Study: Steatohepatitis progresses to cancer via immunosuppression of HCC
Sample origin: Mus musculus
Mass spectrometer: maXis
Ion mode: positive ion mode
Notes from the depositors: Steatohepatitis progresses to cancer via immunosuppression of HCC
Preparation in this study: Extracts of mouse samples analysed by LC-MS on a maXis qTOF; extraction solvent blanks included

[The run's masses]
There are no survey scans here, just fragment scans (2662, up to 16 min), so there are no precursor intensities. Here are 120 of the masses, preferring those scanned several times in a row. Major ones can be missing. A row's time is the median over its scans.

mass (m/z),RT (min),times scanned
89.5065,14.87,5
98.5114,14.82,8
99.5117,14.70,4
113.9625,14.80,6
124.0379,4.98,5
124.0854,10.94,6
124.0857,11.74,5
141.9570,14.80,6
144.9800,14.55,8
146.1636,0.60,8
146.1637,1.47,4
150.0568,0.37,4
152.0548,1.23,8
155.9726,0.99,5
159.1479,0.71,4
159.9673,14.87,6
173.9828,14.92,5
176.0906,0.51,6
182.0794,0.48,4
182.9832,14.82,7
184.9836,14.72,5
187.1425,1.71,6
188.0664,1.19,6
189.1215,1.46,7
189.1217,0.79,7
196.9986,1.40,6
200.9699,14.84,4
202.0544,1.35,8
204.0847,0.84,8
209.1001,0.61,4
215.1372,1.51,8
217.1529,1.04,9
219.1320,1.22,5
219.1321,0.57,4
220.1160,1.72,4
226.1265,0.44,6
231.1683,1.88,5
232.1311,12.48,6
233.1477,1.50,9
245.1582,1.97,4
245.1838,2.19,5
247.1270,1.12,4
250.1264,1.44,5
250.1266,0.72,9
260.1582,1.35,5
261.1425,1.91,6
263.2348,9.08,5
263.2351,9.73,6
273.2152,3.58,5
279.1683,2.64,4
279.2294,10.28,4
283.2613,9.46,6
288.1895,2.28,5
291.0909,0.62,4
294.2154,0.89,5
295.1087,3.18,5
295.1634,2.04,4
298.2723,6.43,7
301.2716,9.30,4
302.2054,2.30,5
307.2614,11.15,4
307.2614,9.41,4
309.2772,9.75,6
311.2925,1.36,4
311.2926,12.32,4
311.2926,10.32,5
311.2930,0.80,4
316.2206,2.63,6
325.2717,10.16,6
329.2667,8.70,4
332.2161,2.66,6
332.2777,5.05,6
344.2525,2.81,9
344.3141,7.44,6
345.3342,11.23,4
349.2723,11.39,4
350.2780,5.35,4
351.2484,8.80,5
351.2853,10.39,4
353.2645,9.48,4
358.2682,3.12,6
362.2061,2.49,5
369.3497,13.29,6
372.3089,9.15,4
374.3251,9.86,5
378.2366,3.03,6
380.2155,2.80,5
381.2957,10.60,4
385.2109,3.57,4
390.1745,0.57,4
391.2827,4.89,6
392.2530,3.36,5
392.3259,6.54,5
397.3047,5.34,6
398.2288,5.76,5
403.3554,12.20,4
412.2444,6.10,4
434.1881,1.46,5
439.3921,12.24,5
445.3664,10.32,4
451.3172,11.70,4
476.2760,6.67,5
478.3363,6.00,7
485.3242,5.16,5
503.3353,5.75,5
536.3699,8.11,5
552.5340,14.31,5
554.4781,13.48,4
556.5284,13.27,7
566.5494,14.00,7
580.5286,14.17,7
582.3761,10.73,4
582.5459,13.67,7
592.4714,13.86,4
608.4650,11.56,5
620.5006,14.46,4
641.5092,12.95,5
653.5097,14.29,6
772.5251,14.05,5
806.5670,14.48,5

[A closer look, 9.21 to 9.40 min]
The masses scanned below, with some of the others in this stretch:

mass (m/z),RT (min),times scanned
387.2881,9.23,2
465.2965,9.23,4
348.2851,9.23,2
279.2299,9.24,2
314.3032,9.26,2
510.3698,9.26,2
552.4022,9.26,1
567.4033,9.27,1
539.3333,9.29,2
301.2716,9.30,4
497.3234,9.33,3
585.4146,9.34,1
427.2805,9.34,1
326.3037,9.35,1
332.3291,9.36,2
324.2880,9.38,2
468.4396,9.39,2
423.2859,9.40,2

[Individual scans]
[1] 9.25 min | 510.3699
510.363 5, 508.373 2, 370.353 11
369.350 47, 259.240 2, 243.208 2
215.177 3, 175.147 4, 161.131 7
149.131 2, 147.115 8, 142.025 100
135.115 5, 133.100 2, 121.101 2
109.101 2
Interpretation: [M+H]+ of C29H52NO4P; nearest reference CC(C)CCCC(C)C1CCC2C3CC=C4CC(OP(=O)(O)OCCN)CCC4(C)C3CCC12C, or a close isomer.
Fragment ions:
  109.101 C8H13+
  121.101 C9H13+
  133.100 C10H13+
  135.115 C10H15+
  142.025 C2H9NO4P+
  147.115 C11H15+
  149.131 C11H17+
  161.131 C12H17+
  175.147 C13H19+
  215.177 C16H23+
  243.208 C18H27+
  259.240 C19H31+
  369.350 C27H45+
  510.363 C29H53NO4P+ precursor

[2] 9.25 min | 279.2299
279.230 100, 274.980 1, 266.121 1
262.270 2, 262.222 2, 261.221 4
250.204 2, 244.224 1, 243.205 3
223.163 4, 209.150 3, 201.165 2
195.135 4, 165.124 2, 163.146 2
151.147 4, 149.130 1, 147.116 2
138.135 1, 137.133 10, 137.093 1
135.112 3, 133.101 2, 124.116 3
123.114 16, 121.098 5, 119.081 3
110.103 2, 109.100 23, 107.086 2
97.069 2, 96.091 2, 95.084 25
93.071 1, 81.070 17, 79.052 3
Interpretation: Likely the lipid FA 18:3 (C18H30O2, [M+H]+). (p = 0.80).
Fragment ions:
  79.052 C6H7+
  81.070 C6H9+
  95.084 C7H11+
  107.086 C8H11+
  109.100 C8H13+
  133.101 C10H13+
  137.093 C9H13O+
  137.133 C10H17+
  147.116 C11H15+
  149.130 C11H17+
  151.147 C11H19+
  163.146 C12H19+
  195.135 C12H19O2+
  209.150 C13H21O2+
  261.221 C18H29O+
  279.230 C18H31O2+ precursor

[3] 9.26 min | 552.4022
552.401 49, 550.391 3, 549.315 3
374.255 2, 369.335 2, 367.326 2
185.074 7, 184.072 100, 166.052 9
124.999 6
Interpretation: Likely formula C28H58NO7P ([M+H]+, ion C28H59NO7P+). (p = 0.96). Class: Glycerophospholipids.
Fragment ions:
  124.999 C2H6O4P+
  184.072 C5H15NO4P+
  552.401 C28H59NO7P+ precursor

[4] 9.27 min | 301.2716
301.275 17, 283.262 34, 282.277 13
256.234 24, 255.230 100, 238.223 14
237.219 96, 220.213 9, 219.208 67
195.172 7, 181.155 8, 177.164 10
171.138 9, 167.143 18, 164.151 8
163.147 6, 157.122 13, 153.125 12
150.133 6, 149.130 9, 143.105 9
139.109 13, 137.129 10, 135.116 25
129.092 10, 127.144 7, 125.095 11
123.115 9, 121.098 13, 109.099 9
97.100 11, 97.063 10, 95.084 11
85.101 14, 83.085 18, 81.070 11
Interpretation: Likely formula C18H36O3 ([M+H]+, ion C18H37O3+). (p = 0.99). Class: Fatty Acyls.
Fragment ions:
  81.070 C6H9+
  83.085 C6H11+
  85.101 C6H13+
  95.084 C7H11+
  97.063 C6H9O+
  97.100 C7H13+
  109.099 C8H13+
  121.098 C9H13+
  123.115 C9H15+
  125.095 C8H13O+
  135.116 C10H15+
  139.109 C9H15O+
  143.105 C8H15O2+
  149.130 C11H17+
  153.125 C10H17O+
  157.122 C9H17O2+
  163.147 C12H19+
  219.208 C16H27+
  237.219 C16H29O+
  255.230 C16H31O2+
  283.262 C18H35O2+
Ranked candidates for C18H36O3 [M+H]+:
  ethyl 10-hydroxyhexadecanoate, CCCCCCC(O)CCCCCCCCC(=O)OCC 6%
  ethyl 11-hydroxyhexadecanoate, CCCCCC(O)CCCCCCCCCC(=O)OCC 5%
  ethyl 16-hydroxyhexadecanoate, CCOC(=O)CCCCCCCCCCCCCCCO 4%
  something else 85%

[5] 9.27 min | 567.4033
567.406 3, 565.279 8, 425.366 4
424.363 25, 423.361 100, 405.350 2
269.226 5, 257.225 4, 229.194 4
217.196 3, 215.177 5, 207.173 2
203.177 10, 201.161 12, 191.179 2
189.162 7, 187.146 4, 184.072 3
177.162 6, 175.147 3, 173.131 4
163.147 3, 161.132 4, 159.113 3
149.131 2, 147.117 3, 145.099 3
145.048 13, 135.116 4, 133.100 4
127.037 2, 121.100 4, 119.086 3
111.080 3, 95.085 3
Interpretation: Tentative composition C36H55O5+. (p = 0.88). Class: Prenol lipids.
Fragment ions:
  121.100 C9H13+
  133.100 C10H13+
  135.116 C10H15+
  145.048 C6H9O4+
  161.132 C12H17+
  177.162 C13H21+
  187.146 C14H19+
  189.162 C14H21+
  201.161 C15H21+
  203.177 C15H23+
  215.177 C16H23+
  269.226 C20H29+
  423.361 C30H47O+
  567.406 C36H55O5+ precursor
Ranked candidates for C36H56O6 [M+H-H2O]+:
  CC1=C(O)C(=O)CC(OC2CC(C)(C)CC3C4=CCC5C6(C)CCC(O)C(C)(CO)C6CCC5(C)C4(C)CCC23C)O1 14%
  something else 86%

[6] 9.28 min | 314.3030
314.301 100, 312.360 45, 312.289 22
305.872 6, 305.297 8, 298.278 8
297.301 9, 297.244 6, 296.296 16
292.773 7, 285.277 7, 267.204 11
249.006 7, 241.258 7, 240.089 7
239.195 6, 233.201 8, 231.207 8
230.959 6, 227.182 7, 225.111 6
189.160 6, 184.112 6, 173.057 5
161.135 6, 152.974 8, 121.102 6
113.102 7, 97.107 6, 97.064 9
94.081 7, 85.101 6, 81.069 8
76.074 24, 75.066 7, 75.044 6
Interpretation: Tentative composition C19H40NO2+.

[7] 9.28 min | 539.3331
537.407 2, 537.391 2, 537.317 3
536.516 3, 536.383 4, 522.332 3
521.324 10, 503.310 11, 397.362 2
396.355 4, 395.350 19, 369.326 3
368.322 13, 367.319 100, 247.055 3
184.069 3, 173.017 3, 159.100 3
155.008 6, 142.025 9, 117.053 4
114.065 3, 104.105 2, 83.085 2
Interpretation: Tentatively the lipid LPG 20:1 (C26H51O9P, [M+H]+). (p = 0.63).
Fragment ions:
  155.008 C3H8O5P+
  367.319 C23H43O3+
  395.350 C25H47O3+
  503.310 C26H48O7P+
  521.324 C26H50O8P+

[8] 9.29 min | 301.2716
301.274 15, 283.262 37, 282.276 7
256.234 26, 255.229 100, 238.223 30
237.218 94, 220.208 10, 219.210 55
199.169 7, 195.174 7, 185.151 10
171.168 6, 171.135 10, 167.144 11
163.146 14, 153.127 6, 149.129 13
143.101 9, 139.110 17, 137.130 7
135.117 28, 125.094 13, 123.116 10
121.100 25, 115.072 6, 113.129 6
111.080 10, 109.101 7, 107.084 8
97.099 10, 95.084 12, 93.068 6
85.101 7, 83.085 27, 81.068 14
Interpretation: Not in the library, but it fragments like 16-hydroxypalmitic acid (O=C(O)CCCCCCCCCCCCCCCO) offset by +28.0313 = +C2H4. Likely C18H36O3, observed as [M+H]+. Treat the relationship as a lead only.
Fragment ions:
  81.068 C6H9+
  83.085 C6H11+
  85.101 C6H13+
  93.068 C7H9+
  95.084 C7H11+
  97.099 C7H13+
  107.084 C8H11+
  109.101 C8H13+
  111.080 C7H11O+
  121.100 C9H13+
  123.116 C9H15+
  125.094 C8H13O+
  135.117 C10H15+
  137.130 C10H17+
  139.110 C9H15O+
  153.127 C10H17O+
  163.146 C12H19+
  171.135 C10H19O2+
  185.151 C11H21O2+
  199.169 C12H23O2+
  219.210 C16H27+
  237.218 C16H29O+
  255.229 C16H31O2+
  283.262 C18H35O2+
  301.274 C18H37O3+ precursor

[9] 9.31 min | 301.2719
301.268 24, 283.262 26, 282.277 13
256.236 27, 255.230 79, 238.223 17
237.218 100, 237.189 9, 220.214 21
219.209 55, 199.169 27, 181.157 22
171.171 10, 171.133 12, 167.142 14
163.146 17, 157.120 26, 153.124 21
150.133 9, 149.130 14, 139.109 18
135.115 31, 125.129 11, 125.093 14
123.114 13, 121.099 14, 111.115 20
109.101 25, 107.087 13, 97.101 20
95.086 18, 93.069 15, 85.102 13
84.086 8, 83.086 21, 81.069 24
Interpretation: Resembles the [M+H]+ spectrum of 16-hydroxypalmitic acid (O=C(O)CCCCCCCCCCCCCCCO, m/z 273.2424); the precursor differs by +C2H4. Ion C18H37O3+, neutral C18H36O3. Treat the relationship as a lead only.
Fragment ions:
  81.069 C6H9+
  83.086 C6H11+
  85.102 C6H13+
  93.069 C7H9+
  95.086 C7H11+
  97.101 C7H13+
  109.101 C8H13+
  111.115 C8H15+
  121.099 C9H13+
  125.093 C8H13O+
  135.115 C10H15+
  149.130 C11H17+
  157.120 C9H17O2+
  163.146 C12H19+
  199.169 C12H23O2+
  219.209 C16H27+
  237.218 C16H29O+
  255.230 C16H31O2+
  283.262 C18H35O2+
  301.268 C18H37O3+ precursor

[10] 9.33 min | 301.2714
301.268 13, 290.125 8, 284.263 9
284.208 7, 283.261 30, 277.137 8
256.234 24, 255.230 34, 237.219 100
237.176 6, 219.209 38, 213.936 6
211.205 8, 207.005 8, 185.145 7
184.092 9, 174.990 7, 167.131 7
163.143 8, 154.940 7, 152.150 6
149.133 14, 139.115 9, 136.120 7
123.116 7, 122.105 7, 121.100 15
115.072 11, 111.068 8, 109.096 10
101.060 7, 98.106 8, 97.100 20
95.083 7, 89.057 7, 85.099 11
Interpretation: Likely formula C18H36O3 ([M+H]+, ion C18H37O3+). (p = 0.92). Class: Fatty Acyls.
Fragment ions:
  85.099 C6H13+
  95.083 C7H11+
  97.100 C7H13+
  101.060 C5H9O2+
  121.100 C9H13+
  123.116 C9H15+
  211.205 C14H27O+
  219.209 C16H27+
  237.219 C16H29O+
  255.230 C16H31O2+
  283.261 C18H35O2+
  301.268 C18H37O3+ precursor
Ranked candidates for C18H36O3 [M+H]+:
  ethyl 10-hydroxyhexadecanoate, CCCCCCC(O)CCCCCCCCC(=O)OCC 6%
  ethyl 11-hydroxyhexadecanoate, CCCCCC(O)CCCCCCCCCC(=O)OCC 5%
  ethyl 16-hydroxyhexadecanoate, CCOC(=O)CCCCCCCCCCCCCCCO 4%
  something else 85%

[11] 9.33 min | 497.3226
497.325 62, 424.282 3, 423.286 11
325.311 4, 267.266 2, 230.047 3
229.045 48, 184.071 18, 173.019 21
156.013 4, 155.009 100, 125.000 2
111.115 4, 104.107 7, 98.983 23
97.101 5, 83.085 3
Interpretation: Likely the lipid LPG O-18:1 (C24H49O8P, [M+H]+). (p = 0.90).
Fragment ions:
  97.101 C7H13+
  98.983 H4O4P+
  111.115 C8H15+
  155.009 C3H8O5P+
  173.019 C3H10O6P+
  229.045 C6H14O7P+
  423.286 C21H44O6P+
  497.325 C24H50O8P+ precursor

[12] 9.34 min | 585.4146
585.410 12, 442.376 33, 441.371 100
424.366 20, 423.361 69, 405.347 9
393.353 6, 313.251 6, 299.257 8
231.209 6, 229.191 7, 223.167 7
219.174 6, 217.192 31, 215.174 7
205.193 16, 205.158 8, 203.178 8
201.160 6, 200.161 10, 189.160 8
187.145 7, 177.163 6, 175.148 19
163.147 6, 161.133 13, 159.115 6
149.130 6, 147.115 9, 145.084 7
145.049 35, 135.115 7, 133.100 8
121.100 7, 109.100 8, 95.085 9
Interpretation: Tentative composition C36H57O6+. (p = 0.86).
Fragment ions:
  95.085 C7H11+
  109.100 C8H13+
  121.100 C9H13+
  133.100 C10H13+
  135.115 C10H15+
  145.049 C6H9O4+
  145.084 C7H13O3+
  147.115 C11H15+
  149.130 C11H17+
  159.115 C12H15+
  163.147 C12H19+
  175.148 C13H19+
  177.163 C13H21+
  187.145 C14H19+
  189.160 C14H21+
  203.178 C15H23+
  205.158 C14H21O+
  205.193 C15H25+
  217.192 C16H25+
  219.174 C15H23O+
  223.167 C14H23O2+
  229.191 C17H25+
  231.209 C17H27+
  299.257 C18H35O3+
  313.251 C22H33O+
  405.347 C30H45+
  423.361 C30H47O+
  441.371 C30H49O2+
  585.410 C36H57O6+ precursor

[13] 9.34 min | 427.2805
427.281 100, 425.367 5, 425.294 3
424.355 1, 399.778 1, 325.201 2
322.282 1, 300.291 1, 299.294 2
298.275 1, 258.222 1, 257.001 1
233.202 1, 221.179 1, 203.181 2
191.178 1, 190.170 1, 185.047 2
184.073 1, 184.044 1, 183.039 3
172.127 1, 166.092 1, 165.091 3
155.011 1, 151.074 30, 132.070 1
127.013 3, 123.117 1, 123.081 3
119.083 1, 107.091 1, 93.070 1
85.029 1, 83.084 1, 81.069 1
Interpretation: Tentative composition C25H40NaO4+. Another ion of the same compound would help confirm this. (p = 0.81).
Fragment ions:
  81.069 C6H9+
  123.081 C8H11O+
  127.013 C7H4NaO+
  151.074 C9H11O2+
  165.091 C10H13O2+
  183.039 C10H8NaO2+
  427.281 C25H40NaO4+ precursor

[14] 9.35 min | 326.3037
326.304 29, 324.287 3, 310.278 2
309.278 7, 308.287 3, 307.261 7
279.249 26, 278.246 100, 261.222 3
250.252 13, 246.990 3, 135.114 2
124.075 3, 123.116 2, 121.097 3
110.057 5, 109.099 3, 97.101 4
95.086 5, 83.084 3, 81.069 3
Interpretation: Composition C20H40NO2+; not identified further. (p = 0.98).
Fragment ions:
  95.086 C7H11+
  250.252 C17H32N+
  278.246 C18H32NO+
  309.278 C20H37O2+
  326.304 C20H40NO2+ precursor

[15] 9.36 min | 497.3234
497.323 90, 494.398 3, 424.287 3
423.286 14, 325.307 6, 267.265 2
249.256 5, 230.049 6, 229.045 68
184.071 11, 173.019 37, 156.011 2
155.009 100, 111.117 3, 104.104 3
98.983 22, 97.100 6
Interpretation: Lipid LPG O-18:1 (C24H49O8P, [M+H]+); chains and positions are not fixed. (p = 0.90).
Fragment ions:
  97.100 C7H13+
  98.983 H4O4P+
  155.009 C3H8O5P+
  173.019 C3H10O6P+
  249.256 C18H33+
  325.307 C21H41O2+
  423.286 C21H44O6P+
  497.323 C24H50O8P+ precursor

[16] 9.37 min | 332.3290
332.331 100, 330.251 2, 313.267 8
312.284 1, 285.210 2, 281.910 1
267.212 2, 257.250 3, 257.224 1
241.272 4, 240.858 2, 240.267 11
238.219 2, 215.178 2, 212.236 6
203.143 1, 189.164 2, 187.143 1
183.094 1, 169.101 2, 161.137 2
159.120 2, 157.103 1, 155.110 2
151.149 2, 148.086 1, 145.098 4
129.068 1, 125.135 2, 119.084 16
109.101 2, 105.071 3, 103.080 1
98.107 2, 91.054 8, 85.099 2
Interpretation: Tentative composition C23H42N+. (p = 0.86).
Fragment ions:
  85.099 C6H13+
  91.054 C7H7+
  105.071 C8H9+
  109.101 C8H13+
  119.084 C9H11+
  212.236 C14H30N+
  240.267 C16H34N+
  332.331 C23H42N+ precursor
Ranked candidates:
  Benzyl-dimethyl-tetradecylammonium, CCCCCCCCCCCCCC[N+](C)(C)Cc1ccccc1 as [M]+ 11%
  Piptamine(antibiotic), CCCCCCCCCCCCCCCN(C)Cc1ccccc1 as [M+H]+ 4%
  3-benzyl-2-methyl-2-pentadecanamine, CCCCCCCCCCCCC(Cc1ccccc1)C(C)(C)N as [M+H]+ 3%
  something else 82%

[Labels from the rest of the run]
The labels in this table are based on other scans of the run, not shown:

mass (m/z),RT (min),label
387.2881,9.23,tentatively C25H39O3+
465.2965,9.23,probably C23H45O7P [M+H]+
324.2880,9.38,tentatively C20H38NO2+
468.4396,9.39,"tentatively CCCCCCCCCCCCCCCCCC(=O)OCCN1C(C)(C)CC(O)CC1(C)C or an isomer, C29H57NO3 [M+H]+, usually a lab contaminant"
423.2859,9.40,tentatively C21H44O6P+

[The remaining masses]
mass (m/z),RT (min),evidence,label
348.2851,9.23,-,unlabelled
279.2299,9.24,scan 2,"likely FA 18:3, C18H30O2 [M+H]+"
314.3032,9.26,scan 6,tentatively C19H40NO2+
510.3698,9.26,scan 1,"tentatively CC(C)CCCC(C)C1CCC2C3CC=C4CC(OP(=O)(O)OCCN)CCC4(C)C3CCC12C or an isomer, C29H52NO4P [M+H]+"
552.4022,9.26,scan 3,probably C28H58NO7P [M+H]+
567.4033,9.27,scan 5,tentatively C36H55O5+
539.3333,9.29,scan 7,"tentatively LPG 20:1, C26H51O9P [M+H]+"
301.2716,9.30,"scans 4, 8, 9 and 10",probably C18H36O3 [M+H]+
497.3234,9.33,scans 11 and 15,"likely LPG O-18:1, C24H49O8P [M+H]+"
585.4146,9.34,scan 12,tentatively C36H57O6+
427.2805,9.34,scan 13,tentatively C25H40NaO4+
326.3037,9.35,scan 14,C20H40NO2+
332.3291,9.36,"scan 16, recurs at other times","tentatively C23H42N+ (perhaps background, or a peak's tail)"